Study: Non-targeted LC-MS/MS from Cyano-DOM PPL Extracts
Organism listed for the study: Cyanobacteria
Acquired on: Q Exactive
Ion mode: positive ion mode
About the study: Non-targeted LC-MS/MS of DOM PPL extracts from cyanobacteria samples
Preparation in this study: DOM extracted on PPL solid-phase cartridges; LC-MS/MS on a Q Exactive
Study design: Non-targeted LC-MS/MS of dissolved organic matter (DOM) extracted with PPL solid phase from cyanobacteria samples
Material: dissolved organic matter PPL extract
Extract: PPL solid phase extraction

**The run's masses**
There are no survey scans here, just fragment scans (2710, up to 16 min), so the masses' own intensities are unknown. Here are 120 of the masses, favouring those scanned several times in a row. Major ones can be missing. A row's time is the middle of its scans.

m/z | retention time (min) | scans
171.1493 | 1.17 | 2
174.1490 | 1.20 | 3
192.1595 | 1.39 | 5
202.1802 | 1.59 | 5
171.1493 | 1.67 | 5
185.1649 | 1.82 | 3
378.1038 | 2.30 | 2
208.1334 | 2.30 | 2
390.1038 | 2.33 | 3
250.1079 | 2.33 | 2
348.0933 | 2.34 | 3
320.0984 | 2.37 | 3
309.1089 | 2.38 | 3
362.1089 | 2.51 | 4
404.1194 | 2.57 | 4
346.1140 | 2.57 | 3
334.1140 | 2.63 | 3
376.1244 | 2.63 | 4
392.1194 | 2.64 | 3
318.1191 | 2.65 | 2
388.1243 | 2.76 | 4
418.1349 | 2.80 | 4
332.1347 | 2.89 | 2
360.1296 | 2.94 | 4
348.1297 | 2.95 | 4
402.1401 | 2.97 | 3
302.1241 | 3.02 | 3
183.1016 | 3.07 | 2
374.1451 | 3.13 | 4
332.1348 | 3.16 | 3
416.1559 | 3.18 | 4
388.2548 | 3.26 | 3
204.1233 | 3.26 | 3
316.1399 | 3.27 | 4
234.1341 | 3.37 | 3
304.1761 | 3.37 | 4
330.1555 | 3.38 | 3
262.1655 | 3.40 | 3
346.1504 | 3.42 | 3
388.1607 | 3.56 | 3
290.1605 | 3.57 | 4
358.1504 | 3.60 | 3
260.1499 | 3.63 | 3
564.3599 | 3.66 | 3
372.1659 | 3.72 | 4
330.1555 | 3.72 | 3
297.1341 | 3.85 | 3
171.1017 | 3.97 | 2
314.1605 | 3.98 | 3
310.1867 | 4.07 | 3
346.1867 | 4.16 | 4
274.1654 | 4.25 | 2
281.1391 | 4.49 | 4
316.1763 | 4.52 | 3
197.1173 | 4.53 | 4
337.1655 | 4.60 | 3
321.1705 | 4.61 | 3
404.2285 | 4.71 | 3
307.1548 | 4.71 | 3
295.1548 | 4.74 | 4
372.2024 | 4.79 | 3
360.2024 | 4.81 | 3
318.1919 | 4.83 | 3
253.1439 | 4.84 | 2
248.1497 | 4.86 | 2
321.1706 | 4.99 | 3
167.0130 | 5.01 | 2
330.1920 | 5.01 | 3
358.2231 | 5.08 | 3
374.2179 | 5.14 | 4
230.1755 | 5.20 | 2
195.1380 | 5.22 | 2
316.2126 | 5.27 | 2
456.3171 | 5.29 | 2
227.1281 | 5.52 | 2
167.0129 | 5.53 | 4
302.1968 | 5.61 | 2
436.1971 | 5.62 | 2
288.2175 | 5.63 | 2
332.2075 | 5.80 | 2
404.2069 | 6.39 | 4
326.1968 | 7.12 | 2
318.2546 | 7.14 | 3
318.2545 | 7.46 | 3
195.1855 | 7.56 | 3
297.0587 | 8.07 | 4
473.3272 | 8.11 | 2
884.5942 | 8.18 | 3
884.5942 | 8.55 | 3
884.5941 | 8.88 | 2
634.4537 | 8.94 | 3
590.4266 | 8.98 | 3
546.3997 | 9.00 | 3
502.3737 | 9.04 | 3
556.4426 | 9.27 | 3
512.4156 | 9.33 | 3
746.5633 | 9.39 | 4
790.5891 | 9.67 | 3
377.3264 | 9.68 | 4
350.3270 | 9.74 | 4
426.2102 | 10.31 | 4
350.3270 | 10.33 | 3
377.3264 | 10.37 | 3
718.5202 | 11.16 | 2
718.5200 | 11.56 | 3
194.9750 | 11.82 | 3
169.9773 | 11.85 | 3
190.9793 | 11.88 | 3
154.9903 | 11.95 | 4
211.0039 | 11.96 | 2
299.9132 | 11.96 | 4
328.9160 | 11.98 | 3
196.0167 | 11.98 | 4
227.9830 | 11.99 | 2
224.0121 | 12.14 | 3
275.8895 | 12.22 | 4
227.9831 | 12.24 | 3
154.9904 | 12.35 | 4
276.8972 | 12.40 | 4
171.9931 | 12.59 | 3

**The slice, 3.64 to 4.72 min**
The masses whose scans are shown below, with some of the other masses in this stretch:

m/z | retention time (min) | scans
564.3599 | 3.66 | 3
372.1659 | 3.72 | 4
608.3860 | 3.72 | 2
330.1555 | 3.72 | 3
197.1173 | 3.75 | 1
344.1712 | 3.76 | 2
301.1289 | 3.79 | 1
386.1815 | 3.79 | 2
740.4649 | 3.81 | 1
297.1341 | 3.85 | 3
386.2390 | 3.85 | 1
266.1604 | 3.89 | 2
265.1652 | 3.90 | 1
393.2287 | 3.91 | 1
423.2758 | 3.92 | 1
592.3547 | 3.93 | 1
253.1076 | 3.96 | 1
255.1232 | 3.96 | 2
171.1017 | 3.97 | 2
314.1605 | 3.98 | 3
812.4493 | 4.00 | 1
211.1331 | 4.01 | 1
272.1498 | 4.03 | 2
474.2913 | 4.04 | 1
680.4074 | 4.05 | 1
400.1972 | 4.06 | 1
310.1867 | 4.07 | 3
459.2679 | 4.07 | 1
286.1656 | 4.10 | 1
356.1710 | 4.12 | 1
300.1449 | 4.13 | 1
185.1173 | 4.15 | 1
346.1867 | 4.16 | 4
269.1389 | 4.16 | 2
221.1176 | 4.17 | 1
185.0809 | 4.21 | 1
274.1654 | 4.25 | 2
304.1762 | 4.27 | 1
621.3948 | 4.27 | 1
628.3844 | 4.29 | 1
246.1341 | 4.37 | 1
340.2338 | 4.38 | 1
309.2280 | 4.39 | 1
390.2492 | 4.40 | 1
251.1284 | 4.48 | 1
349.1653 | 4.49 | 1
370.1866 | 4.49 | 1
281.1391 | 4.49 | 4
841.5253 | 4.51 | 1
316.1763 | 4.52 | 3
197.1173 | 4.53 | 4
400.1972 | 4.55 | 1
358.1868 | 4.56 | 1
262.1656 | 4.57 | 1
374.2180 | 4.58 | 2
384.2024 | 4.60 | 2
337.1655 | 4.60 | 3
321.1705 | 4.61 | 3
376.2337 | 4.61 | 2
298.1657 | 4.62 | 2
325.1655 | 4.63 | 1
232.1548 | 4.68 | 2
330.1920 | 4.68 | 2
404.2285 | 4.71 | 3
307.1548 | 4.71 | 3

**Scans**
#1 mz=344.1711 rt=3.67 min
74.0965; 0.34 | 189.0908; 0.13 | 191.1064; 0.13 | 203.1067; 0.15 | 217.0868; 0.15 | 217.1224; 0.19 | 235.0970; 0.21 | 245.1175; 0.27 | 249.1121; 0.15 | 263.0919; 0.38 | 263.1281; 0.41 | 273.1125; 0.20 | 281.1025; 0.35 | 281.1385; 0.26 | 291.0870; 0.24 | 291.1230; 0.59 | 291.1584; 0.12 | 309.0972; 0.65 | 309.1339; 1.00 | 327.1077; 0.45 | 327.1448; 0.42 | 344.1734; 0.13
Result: The ion is C16H26NO7+.
Peak assignments:
- 189.0908 = C12H13O2+
- 191.1064 = C12H15O2+
- 203.1067 = C13H15O2+
- 217.0868 = C13H13O3+
- 217.1224 = C14H17O2+
- 235.0970 = C13H15O4+
- 245.1175 = C15H17O3+
- 249.1121 = C14H17O4+
- 263.0919 = C14H15O5+
- 263.1281 = C15H19O4+
- 273.1125 = C16H17O4+
- 281.1025 = C14H17O6+
- 281.1385 = C15H21O5+
- 291.1230 = C16H19O5+
- 309.1339 = C16H21O6+
- 327.1448 = C16H23O7+
- 344.1734 = precursor

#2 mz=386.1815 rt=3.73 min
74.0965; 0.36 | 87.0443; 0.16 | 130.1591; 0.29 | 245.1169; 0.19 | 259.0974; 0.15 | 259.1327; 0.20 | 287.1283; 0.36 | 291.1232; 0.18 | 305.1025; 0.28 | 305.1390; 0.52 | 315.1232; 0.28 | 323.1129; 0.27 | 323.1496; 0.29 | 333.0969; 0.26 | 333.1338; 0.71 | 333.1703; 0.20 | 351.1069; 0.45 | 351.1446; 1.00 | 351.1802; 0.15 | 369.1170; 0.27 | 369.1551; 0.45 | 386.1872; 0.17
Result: The ion is C18H28NO8+.
Peak assignments:
- 87.0443 = C4H7O2+
- 245.1169 = C15H17O3+
- 259.0974 = C15H15O4+
- 259.1327 = C16H19O3+
- 287.1283 = C17H19O4+
- 291.1232 = C16H19O5+
- 305.1025 = C16H17O6+
- 305.1390 = C17H21O5+
- 315.1232 = C18H19O5+
- 323.1129 = C16H19O7+
- 323.1496 = C17H23O6+
- 333.1338 = C18H21O6+
- 351.1446 = C18H23O7+
- 369.1551 = C18H25O8+

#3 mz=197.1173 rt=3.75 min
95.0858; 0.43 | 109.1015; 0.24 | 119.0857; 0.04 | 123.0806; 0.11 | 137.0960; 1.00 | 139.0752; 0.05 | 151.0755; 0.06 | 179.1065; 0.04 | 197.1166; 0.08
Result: The ion is C11H17O3+.
Peak assignments:
- 95.0858 = C7H11+
- 109.1015 = C8H13+
- 119.0857 = C9H11+
- 123.0806 = C8H11O+
- 137.0960 = C9H13O+
- 139.0752 = C8H11O2+
- 151.0755 = C9H11O2+
- 179.1065 = C11H15O2+
- 197.1166 = precursor

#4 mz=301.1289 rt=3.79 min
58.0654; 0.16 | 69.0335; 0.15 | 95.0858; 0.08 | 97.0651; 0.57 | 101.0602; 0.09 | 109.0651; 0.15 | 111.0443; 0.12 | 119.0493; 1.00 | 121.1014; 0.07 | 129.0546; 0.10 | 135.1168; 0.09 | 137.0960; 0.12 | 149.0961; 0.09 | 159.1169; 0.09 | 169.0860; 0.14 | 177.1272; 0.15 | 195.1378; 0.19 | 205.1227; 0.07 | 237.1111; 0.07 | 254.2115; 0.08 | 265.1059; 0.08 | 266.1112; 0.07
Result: The ion is C14H21O7+. Class: Benzene and substituted derivatives.
Peak assignments:
- 69.0335 = C4H5O+
- 95.0858 = C7H11+
- 97.0651 = C6H9O+
- 101.0602 = C5H9O2+
- 109.0651 = C7H9O+
- 111.0443 = C6H7O2+
- 119.0493 = C8H7O+
- 121.1014 = C9H13+
- 129.0546 = C6H9O3+
- 135.1168 = C10H15+
- 137.0960 = C9H13O+
- 149.0961 = C10H13O+
- 159.1169 = C12H15+
- 169.0860 = C9H13O3+
- 177.1272 = C12H17O+
- 195.1378 = C12H19O2+
- 205.1227 = C13H17O2+
- 237.1111 = C13H17O4+
- 265.1059 = C14H17O5+

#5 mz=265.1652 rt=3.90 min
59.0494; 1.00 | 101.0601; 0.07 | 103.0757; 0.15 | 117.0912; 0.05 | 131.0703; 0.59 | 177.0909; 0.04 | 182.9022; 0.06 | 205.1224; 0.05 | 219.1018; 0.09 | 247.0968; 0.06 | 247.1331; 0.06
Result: C12H25O6+; most likely C12H24O6 as [M+H]+. No structure assigned.
Peak assignments:
- 59.0494 = C3H7O+
- 101.0601 = C5H9O2+
- 103.0757 = C5H11O2+
- 117.0912 = C6H13O2+
- 131.0703 = C6H11O3+
- 177.0909 = C11H13O2+

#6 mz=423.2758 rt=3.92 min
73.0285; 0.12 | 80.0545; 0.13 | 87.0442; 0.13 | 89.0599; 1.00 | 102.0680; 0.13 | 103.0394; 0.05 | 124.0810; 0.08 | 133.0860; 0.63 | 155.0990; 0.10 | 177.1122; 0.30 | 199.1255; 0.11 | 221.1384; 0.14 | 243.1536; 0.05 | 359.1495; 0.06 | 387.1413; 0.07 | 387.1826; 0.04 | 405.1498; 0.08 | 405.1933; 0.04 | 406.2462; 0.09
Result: Small ions: 103.0394 C4H7O3+, 89.0599 C4H9O2+, 87.0442 C4H7O2+, 73.0285 C3H5O2+. Often a marker: 89.0599 (polyethylene glycol unit); isomers are possible.

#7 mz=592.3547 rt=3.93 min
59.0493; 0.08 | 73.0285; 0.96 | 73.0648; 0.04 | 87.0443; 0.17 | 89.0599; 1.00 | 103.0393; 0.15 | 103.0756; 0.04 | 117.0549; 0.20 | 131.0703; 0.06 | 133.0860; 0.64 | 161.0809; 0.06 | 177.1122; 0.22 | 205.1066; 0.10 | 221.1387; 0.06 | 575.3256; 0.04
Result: C25H54NO14+; most likely C25H50O14 as [M+NH4]+. No structure assigned.
Peak assignments:
- 59.0493 = C3H7O+
- 73.0285 = C3H5O2+
- 73.0648 = C4H9O+
- 87.0443 = C4H7O2+
- 89.0599 = C4H9O2+
- 103.0393 = C4H7O3+
- 103.0756 = C5H11O2+
- 117.0549 = C5H9O3+
- 131.0703 = C6H11O3+
- 133.0860 = C6H13O3+
- 161.0809 = C7H13O4+
- 177.1122 = C8H17O4+
- 205.1066 = C9H17O5+
- 221.1387 = C10H21O5+
- 575.3256 = C25H51O14+
Chance of each structure for C25H50O14 [M+NH4]+:
- O=COCCOCCOCCOCCOCCOCCOCCOCCOCCOCCOCCOCCO (in silico), p=19%
- COC(=O)COCCOCCOCCOCCOCCOCCOCCOCCOCCOCCOCCO, p=5%
- O=C(O)CCOCCOCCOCCOCCOCCOCCOCCOCCOCCOCCOCCO, p=4%
- other, p=72%

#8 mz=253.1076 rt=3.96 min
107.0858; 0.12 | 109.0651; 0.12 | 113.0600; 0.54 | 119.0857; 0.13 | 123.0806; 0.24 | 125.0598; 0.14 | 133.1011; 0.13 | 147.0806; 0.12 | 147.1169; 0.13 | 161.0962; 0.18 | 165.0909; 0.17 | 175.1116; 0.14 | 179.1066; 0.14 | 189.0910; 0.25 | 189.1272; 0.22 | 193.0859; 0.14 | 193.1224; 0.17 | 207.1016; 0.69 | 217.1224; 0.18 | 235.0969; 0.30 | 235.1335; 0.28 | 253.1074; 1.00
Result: C13H17O5+; most likely C13H16O5 as [M+H]+. No structure assigned.
Peak assignments:
- 107.0858 = C8H11+
- 109.0651 = C7H9O+
- 113.0600 = C6H9O2+
- 119.0857 = C9H11+
- 123.0806 = C8H11O+
- 125.0598 = C7H9O2+
- 133.1011 = C10H13+
- 147.0806 = C10H11O+
- 147.1169 = C11H15+
- 161.0962 = C11H13O+
- 165.0909 = C10H13O2+
- 175.1116 = C12H15O+
- 179.1066 = C11H15O2+
- 189.0910 = C12H13O2+
- 193.0859 = C11H13O3+
- 207.1016 = C12H15O3+
- 235.0969 = C13H15O4+
- 253.1074 = precursor

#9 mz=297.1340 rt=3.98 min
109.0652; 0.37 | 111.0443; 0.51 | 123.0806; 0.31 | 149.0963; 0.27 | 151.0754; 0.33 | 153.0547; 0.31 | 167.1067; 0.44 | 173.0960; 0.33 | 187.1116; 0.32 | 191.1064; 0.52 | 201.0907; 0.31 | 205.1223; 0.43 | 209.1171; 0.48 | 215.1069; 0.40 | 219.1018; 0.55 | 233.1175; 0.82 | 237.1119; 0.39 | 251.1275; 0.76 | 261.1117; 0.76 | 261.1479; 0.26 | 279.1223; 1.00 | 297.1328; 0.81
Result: The ion is C15H21O6+.
Peak assignments:
- 109.0652 = C7H9O+
- 111.0443 = C6H7O2+
- 123.0806 = C8H11O+
- 149.0963 = C10H13O+
- 151.0754 = C9H11O2+
- 153.0547 = C8H9O3+
- 167.1067 = C10H15O2+
- 173.0960 = C12H13O+
- 187.1116 = C13H15O+
- 191.1064 = C12H15O2+
- 201.0907 = C13H13O2+
- 205.1223 = C13H17O2+
- 209.1171 = C12H17O3+
- 215.1069 = C14H15O2+
- 219.1018 = C13H15O3+
- 233.1175 = C14H17O3+
- 237.1119 = C13H17O4+
- 251.1275 = C14H19O4+
- 261.1117 = C15H17O4+
- 279.1223 = C15H19O5+
- 297.1328 = precursor

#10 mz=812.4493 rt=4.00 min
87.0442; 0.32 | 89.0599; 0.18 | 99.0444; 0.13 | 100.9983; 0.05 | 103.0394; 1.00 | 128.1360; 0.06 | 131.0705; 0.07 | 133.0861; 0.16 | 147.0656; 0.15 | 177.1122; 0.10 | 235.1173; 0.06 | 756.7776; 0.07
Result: Small ions: 103.0394 C4H7O3+, 99.0444 C5H7O2+, 89.0599 C4H9O2+, 87.0442 C4H7O2+. Often a marker: 89.0599 (polyethylene glycol unit); isomers are possible.

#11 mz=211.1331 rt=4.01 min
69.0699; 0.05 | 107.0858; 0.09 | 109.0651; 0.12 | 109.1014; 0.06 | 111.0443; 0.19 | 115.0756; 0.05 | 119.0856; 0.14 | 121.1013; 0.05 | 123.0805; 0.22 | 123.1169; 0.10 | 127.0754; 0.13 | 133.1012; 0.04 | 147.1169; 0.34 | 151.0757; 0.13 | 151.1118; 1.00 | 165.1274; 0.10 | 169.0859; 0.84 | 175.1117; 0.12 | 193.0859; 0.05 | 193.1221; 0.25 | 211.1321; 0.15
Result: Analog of Methyl jasmonate (CCC=CCC1C(=O)CCC1CC(=O)OC); mass difference -14.0157, -CH2. Ion C12H19O3+, neutral C12H18O3. The link is tentative.
Peak assignments:
- 69.0699 = C5H9+
- 107.0858 = C8H11+
- 109.0651 = C7H9O+
- 109.1014 = C8H13+
- 119.0856 = C9H11+
- 121.1013 = C9H13+
- 123.0805 = C8H11O+
- 123.1169 = C9H15+
- 133.1012 = C10H13+
- 147.1169 = C11H15+
- 151.0757 = C9H11O2+
- 151.1118 = C10H15O+
- 165.1274 = C11H17O+
- 169.0859 = C9H13O3+
- 175.1117 = C12H15O+
- 193.1221 = C12H17O2+
- 211.1321 = precursor

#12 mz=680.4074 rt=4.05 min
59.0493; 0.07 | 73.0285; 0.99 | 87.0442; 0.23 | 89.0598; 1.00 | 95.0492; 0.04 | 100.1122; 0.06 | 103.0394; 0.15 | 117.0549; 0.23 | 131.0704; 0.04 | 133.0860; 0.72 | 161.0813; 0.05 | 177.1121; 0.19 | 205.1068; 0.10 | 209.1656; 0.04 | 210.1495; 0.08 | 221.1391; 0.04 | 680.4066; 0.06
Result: C29H62NO16+; most likely C29H58O16 as [M+NH4]+. No structure assigned. Class: Carboxylic acids and derivatives.
Peak assignments:
- 59.0493 = C3H7O+
- 73.0285 = C3H5O2+
- 87.0442 = C4H7O2+
- 89.0598 = C4H9O2+
- 95.0492 = C6H7O+
- 103.0394 = C4H7O3+
- 117.0549 = C5H9O3+
- 131.0704 = C6H11O3+
- 133.0860 = C6H13O3+
- 161.0813 = C7H13O4+
- 177.1121 = C8H17O4+
- 205.1068 = C9H17O5+
- 210.1495 = C12H20NO2+
- 221.1391 = C10H21O5+
- 680.4066 = precursor
Chance of each structure for C29H58O16 [M+NH4]+:
- O=COCCOCCOCCOCCOCCOCCOCCOCCOCCOCCOCCOCCOCCOCCO (in silico), p=18%
- O=C(O)CCOCCOCCOCCOCCOCCOCCOCCOCCOCCOCCOCCOCCOCCO, p=7%
- COC(=O)COCCOCCOCCOCCOCCOCCOCCOCCOCCOCCOCCOCCOCCO, p=4%
- other, p=71%

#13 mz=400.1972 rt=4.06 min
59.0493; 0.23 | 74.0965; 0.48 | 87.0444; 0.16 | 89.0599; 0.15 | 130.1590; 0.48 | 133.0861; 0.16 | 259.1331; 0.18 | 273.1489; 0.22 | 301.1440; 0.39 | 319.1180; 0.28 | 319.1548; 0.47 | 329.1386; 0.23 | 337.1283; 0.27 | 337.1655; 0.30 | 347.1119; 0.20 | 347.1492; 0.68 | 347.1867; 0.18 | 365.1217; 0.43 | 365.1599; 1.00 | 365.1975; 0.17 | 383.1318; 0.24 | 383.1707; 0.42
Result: The ion is C19H30NO8+.
Peak assignments:
- 59.0493 = C3H7O+
- 87.0444 = C4H7O2+
- 89.0599 = C4H9O2+
- 133.0861 = C6H13O3+
- 259.1331 = C16H19O3+
- 273.1489 = C17H21O3+
- 301.1440 = C18H21O4+
- 319.1180 = C17H19O6+
- 319.1548 = C18H23O5+
- 329.1386 = C19H21O5+
- 337.1283 = C17H21O7+
- 337.1655 = C18H25O6+
- 347.1492 = C19H23O6+
- 365.1599 = C19H25O7+
- 383.1707 = C19H27O8+

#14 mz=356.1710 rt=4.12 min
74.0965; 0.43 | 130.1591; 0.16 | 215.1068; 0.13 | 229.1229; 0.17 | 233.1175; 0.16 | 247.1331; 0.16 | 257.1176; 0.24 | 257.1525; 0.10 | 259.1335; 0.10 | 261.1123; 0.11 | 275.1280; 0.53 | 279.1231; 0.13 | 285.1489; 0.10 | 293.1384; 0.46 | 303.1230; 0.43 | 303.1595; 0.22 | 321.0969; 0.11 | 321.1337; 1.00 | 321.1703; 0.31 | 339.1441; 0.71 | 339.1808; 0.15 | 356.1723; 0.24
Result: The ion is C17H26NO7+.
Peak assignments:
- 215.1068 = C14H15O2+
- 229.1229 = C15H17O2+
- 233.1175 = C14H17O3+
- 247.1331 = C15H19O3+
- 257.1176 = C16H17O3+
- 259.1335 = C16H19O3+
- 261.1123 = C15H17O4+
- 275.1280 = C16H19O4+
- 279.1231 = C15H19O5+
- 293.1384 = C16H21O5+
- 303.1230 = C17H19O5+
- 321.1337 = C17H21O6+
- 339.1441 = C17H23O7+
- 356.1723 = precursor

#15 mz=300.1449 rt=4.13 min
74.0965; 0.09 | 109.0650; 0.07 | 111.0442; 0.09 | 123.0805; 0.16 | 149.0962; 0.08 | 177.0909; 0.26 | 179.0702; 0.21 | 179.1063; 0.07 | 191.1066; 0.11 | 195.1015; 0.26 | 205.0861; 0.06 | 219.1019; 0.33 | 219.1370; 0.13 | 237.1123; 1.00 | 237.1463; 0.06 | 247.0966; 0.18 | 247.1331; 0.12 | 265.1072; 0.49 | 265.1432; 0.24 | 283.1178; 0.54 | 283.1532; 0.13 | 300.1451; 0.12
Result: C14H22NO6+; most likely C14H18O6 as [M+NH4]+. No structure assigned.
Peak assignments:
- 109.0650 = C7H9O+
- 111.0442 = C6H7O2+
- 123.0805 = C8H11O+
- 149.0962 = C10H13O+
- 177.0909 = C11H13O2+
- 179.0702 = C10H11O3+
- 179.1063 = C11H15O2+
- 191.1066 = C12H15O2+
- 195.1015 = C11H15O3+
- 205.0861 = C12H13O3+
- 219.1019 = C13H15O3+
- 237.1123 = C13H17O4+
- 247.0966 = C14H15O4+
- 265.1072 = C14H17O5+
- 283.1178 = C14H19O6+
- 300.1451 = precursor

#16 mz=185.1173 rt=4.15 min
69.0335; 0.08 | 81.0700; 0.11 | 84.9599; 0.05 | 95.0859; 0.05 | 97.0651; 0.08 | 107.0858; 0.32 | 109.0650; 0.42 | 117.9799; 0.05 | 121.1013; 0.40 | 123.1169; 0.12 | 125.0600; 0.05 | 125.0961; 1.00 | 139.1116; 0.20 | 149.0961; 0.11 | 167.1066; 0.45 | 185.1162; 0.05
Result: Level 3: related to the [M+H]+ ion of Loliolide, CC1(C)CC(O)CC2(C)OC(=O)C=C12, with -C (-12.0000 Da). So [M+H]+ of C10H16O3. The link is tentative.
Peak assignments:
- 81.0700 = C6H9+
- 95.0859 = C7H11+
- 97.0651 = C6H9O+
- 107.0858 = C8H11+
- 109.0650 = C7H9O+
- 121.1013 = C9H13+
- 123.1169 = C9H15+
- 125.0600 = C7H9O2+
- 125.0961 = C8H13O+
- 139.1116 = C9H15O+
- 149.0961 = C10H13O+
- 167.1066 = C10H15O2+
- 185.1162 = precursor

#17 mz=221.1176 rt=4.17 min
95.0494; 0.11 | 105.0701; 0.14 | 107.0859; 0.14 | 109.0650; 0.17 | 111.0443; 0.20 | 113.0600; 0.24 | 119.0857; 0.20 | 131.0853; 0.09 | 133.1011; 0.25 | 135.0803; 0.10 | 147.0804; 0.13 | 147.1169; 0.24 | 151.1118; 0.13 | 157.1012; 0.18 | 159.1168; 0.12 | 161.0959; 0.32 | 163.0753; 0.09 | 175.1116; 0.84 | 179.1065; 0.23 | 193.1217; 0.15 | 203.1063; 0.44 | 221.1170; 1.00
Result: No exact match. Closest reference: artemisinin, CC1CCC2C(C)C(=O)OC3OC4(C)CCC1C32OO4 ([M+H-H2O]+ 265.1434), shifted by -44.0262 (-C2H4O). Ion formula C13H17O3+. The scaffold is a hypothesis.
Peak assignments:
- 95.0494 = C6H7O+
- 105.0701 = C8H9+
- 107.0859 = C8H11+
- 109.0650 = C7H9O+
- 113.0600 = C6H9O2+
- 119.0857 = C9H11+
- 131.0853 = C10H11+
- 133.1011 = C10H13+
- 135.0803 = C9H11O+
- 147.0804 = C10H11O+
- 147.1169 = C11H15+
- 157.1012 = C12H13+
- 159.1168 = C12H15+
- 161.0959 = C11H13O+
- 163.0753 = C10H11O2+
- 175.1116 = C12H15O+
- 179.1065 = C11H15O2+
- 193.1217 = C12H17O2+
- 203.1063 = C13H15O2+
- 221.1170 = precursor

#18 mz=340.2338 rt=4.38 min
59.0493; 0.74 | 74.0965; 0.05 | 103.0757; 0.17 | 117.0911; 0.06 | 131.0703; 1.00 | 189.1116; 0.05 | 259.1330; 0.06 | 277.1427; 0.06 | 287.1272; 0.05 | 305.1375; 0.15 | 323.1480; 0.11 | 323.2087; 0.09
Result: Candidate ion formulas, none certain: C15H34NO7+, score 0.61. Top candidate: [M+NH4]+ of C15H30O7. Assuming C15H34NO7+: peaks explained: 131.0703 C6H11O3+, 117.0911 C6H13O2+, 103.0757 C5H11O2+, 59.0493 C3H7O+.

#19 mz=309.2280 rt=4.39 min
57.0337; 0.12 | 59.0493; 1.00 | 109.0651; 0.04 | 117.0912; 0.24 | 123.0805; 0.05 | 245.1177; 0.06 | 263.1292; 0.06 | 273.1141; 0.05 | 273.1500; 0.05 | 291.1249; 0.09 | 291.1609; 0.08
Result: C15H33O6+; most likely C15H32O6 as [M+H]+. No structure assigned. Class: Organooxygen compounds.
Peak assignments:
- 57.0337 = C3H5O+
- 59.0493 = C3H7O+
- 109.0651 = C7H9O+
- 117.0912 = C6H13O2+
- 123.0805 = C8H11O+

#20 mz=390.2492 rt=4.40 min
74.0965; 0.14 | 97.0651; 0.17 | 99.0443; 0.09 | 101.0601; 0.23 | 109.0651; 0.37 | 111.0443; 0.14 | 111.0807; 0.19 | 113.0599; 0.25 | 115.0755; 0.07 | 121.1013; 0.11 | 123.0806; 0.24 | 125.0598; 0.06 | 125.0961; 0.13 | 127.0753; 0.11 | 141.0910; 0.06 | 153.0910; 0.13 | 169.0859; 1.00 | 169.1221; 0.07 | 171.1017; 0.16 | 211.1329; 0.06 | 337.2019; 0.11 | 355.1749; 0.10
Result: C19H36NO7+; most likely C19H32O7 as [M+NH4]+. No structure assigned.
Peak assignments:
- 97.0651 = C6H9O+
- 99.0443 = C5H7O2+
- 101.0601 = C5H9O2+
- 109.0651 = C7H9O+
- 111.0443 = C6H7O2+
- 111.0807 = C7H11O+
- 113.0599 = C6H9O2+
- 115.0755 = C6H11O2+
- 121.1013 = C9H13+
- 123.0806 = C8H11O+
- 125.0598 = C7H9O2+
- 125.0961 = C8H13O+
- 127.0753 = C7H11O2+
- 141.0910 = C8H13O2+
- 153.0910 = C9H13O2+
- 169.0859 = C9H13O3+
- 169.1221 = C10H17O2+
- 171.1017 = C9H15O3+
- 211.1329 = C12H19O3+
- 337.2019 = C19H29O5+

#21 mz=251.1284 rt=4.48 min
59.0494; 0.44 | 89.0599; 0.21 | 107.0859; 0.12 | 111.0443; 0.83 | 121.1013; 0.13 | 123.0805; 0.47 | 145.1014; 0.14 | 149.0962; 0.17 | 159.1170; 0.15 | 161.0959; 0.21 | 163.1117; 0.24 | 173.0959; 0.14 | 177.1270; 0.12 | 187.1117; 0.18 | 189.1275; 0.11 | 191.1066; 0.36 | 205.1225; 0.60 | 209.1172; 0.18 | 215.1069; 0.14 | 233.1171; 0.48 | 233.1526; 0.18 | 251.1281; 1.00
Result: The ion is C14H19O4+.
Peak assignments:
- 59.0494 = C3H7O+
- 107.0859 = C8H11+
- 111.0443 = C6H7O2+
- 121.1013 = C9H13+
- 123.0805 = C8H11O+
- 145.1014 = C11H13+
- 149.0962 = C10H13O+
- 159.1170 = C12H15+
- 161.0959 = C11H13O+
- 163.1117 = C11H15O+
- 173.0959 = C12H13O+
- 177.1270 = C12H17O+
- 187.1117 = C13H15O+
- 189.1275 = C13H17O+
- 191.1066 = C12H15O2+
- 205.1225 = C13H17O2+
- 209.1172 = C12H17O3+
- 215.1069 = C14H15O2+
- 233.1171 = C14H17O3+
- 251.1281 = precursor

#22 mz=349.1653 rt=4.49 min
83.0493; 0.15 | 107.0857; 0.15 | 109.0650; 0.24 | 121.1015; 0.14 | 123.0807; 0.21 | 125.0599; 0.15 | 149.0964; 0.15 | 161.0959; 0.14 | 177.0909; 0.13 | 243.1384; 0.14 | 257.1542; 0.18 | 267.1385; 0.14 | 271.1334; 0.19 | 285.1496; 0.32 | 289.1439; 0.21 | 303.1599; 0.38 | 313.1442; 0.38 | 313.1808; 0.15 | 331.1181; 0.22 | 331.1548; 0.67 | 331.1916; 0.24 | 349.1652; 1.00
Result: The ion is C19H25O6+.
Peak assignments:
- 83.0493 = C5H7O+
- 107.0857 = C8H11+
- 109.0650 = C7H9O+
- 121.1015 = C9H13+
- 123.0807 = C8H11O+
- 125.0599 = C7H9O2+
- 149.0964 = C10H13O+
- 161.0959 = C11H13O+
- 177.0909 = C11H13O2+
- 243.1384 = C16H19O2+
- 257.1542 = C17H21O2+
- 267.1385 = C18H19O2+
- 271.1334 = C17H19O3+
- 285.1496 = C18H21O3+
- 289.1439 = C17H21O4+
- 303.1599 = C18H23O4+
- 313.1442 = C19H21O4+
- 331.1548 = C19H23O5+
- 349.1652 = precursor

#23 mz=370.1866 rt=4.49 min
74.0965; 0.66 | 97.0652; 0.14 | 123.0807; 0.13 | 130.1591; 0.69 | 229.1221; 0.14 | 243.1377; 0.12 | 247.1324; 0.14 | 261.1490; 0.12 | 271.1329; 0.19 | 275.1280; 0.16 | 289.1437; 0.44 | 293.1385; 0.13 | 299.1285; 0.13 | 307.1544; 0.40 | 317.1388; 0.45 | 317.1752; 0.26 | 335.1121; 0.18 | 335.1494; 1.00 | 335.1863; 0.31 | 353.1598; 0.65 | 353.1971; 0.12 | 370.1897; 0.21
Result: The ion is C18H28NO7+.
Peak assignments:
- 97.0652 = C6H9O+
- 123.0807 = C8H11O+
- 229.1221 = C15H17O2+
- 243.1377 = C16H19O2+
- 247.1324 = C15H19O3+
- 261.1490 = C16H21O3+
- 271.1329 = C17H19O3+
- 275.1280 = C16H19O4+
- 289.1437 = C17H21O4+
- 293.1385 = C16H21O5+
- 299.1285 = C18H19O4+
- 307.1544 = C17H23O5+
- 317.1388 = C18H21O5+
- 335.1494 = C18H23O6+
- 353.1598 = C18H25O7+
- 370.1897 = precursor

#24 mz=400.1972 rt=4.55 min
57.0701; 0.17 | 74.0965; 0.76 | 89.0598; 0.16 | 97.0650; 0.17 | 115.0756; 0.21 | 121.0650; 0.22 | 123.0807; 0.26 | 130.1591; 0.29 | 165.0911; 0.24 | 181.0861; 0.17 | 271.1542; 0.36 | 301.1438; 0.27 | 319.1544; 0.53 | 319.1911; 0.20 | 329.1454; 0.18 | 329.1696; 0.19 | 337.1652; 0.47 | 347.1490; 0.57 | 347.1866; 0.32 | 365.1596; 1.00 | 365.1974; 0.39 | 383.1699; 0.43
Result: The ion is C19H30NO8+.
Peak assignments:
- 57.0701 = C4H9+
- 89.0598 = C4H9O2+
- 97.0650 = C6H9O+
- 115.0756 = C6H11O2+
- 121.0650 = C8H9O+
- 123.0807 = C8H11O+
- 165.0911 = C10H13O2+
- 181.0861 = C10H13O3+
- 271.1542 = C14H23O5+
- 301.1438 = C18H21O4+
- 319.1544 = C18H23O5+
- 329.1454 = C15H23NO7+•
- 337.1652 = C18H25O6+
- 347.1490 = C19H23O6+
- 365.1596 = C19H25O7+
- 383.1699 = C19H27O8+

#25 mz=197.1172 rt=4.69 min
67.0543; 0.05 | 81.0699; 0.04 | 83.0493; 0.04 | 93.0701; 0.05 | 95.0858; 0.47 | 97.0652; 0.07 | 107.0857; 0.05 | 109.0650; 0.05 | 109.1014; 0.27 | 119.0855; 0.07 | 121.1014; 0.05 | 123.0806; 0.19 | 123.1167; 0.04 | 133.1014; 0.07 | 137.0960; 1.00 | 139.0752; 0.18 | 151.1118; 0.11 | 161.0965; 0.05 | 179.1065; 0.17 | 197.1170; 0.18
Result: The ion is C11H17O3+.
Peak assignments:
- 67.0543 = C5H7+
- 81.0699 = C6H9+
- 83.0493 = C5H7O+
- 93.0701 = C7H9+
- 95.0858 = C7H11+
- 97.0652 = C6H9O+
- 107.0857 = C8H11+
- 109.0650 = C7H9O+
- 109.1014 = C8H13+
- 119.0855 = C9H11+
- 121.1014 = C9H13+
- 123.0806 = C8H11O+
- 123.1167 = C9H15+
- 133.1014 = C10H13+
- 137.0960 = C9H13O+
- 139.0752 = C8H11O2+
- 151.1118 = C10H15O+
- 161.0965 = C11H13O+
- 179.1065 = C11H15O2+
- 197.1170 = precursor

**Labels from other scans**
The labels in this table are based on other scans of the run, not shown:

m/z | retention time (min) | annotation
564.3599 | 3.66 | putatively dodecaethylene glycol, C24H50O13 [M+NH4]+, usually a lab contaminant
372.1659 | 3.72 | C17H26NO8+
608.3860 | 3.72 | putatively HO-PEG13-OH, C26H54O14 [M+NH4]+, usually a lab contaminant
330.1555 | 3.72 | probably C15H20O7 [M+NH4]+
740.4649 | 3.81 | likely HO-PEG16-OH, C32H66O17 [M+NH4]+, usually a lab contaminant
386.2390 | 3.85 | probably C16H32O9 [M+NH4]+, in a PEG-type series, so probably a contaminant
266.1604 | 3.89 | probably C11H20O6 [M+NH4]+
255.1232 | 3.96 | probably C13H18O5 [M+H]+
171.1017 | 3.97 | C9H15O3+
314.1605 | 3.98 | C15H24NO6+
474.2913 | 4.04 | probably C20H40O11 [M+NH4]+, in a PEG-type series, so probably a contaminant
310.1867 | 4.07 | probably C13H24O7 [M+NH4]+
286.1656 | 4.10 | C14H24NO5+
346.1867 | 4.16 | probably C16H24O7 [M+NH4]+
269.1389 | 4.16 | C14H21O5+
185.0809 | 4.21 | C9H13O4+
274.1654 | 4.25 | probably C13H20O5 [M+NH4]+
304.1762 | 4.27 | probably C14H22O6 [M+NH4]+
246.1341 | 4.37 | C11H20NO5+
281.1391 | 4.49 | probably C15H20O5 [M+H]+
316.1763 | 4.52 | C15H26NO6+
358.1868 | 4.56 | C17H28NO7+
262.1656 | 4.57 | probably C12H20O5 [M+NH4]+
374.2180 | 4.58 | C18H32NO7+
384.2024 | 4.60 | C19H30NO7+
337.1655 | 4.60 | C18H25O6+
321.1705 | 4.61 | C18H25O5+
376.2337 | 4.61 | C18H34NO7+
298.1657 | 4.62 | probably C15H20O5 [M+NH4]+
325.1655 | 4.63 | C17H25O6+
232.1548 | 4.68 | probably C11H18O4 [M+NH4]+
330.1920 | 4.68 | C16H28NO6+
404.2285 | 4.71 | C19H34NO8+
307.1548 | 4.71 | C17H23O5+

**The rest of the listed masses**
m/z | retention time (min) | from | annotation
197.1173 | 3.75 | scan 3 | C11H17O3+
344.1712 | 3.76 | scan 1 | C16H26NO7+
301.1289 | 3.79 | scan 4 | C14H21O7+
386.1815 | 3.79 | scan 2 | C18H28NO8+
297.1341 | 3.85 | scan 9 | C15H21O6+
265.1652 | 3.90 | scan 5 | probably C12H24O6 [M+H]+
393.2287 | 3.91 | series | probably a PEG-type polymer or detergent, one of a series with steps of C2H4O
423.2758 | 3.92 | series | probably a PEG-type polymer or detergent, one of a series with steps of C2H4O
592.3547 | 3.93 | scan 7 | probably C25H50O14 [M+NH4]+
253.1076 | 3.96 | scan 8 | probably C13H16O5 [M+H]+
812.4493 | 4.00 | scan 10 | unknown
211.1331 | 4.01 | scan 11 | C12H19O3+
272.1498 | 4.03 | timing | probably [M+NH4]+ of the molecule that gives 255.1232 (C13H18O5)
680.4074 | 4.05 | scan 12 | probably C29H58O16 [M+NH4]+
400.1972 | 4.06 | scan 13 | C19H30NO8+
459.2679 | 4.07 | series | probably a PEG-type polymer or detergent, one of a series with steps of C2H4O
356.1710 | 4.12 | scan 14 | C17H26NO7+
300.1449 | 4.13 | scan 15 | probably C14H18O6 [M+NH4]+
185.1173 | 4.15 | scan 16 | probably C10H16O3 [M+H]+
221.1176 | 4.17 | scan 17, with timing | probably [M+H-2H2O]+ of the molecule that gives 274.1654 (C13H20O5)
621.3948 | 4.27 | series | probably a PEG-type polymer or detergent, one of a series with steps of C2H4O
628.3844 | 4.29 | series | probably a PEG-type polymer or detergent, one of a series with steps of C2H4O
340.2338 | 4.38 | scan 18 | unknown
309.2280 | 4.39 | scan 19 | probably C15H32O6 [M+H]+
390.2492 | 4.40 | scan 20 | probably C19H32O7 [M+NH4]+
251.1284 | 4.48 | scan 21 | C14H19O4+
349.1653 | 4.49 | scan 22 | C19H25O6+
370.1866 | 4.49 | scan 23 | C18H28NO7+
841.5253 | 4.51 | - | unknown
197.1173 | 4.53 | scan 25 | C11H17O3+
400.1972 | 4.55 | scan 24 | C19H30NO8+

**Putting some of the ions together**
- At 3.96 min, 2 masses probably come from one molecule, C13H18O5: 255.1232 [M+H]+ and 272.1498 [M+NH4]+.
- At 4.25 min, 2 masses probably come from one molecule, C13H20O5: 274.1654 [M+NH4]+ and 221.1176 [M+H-2H2O]+.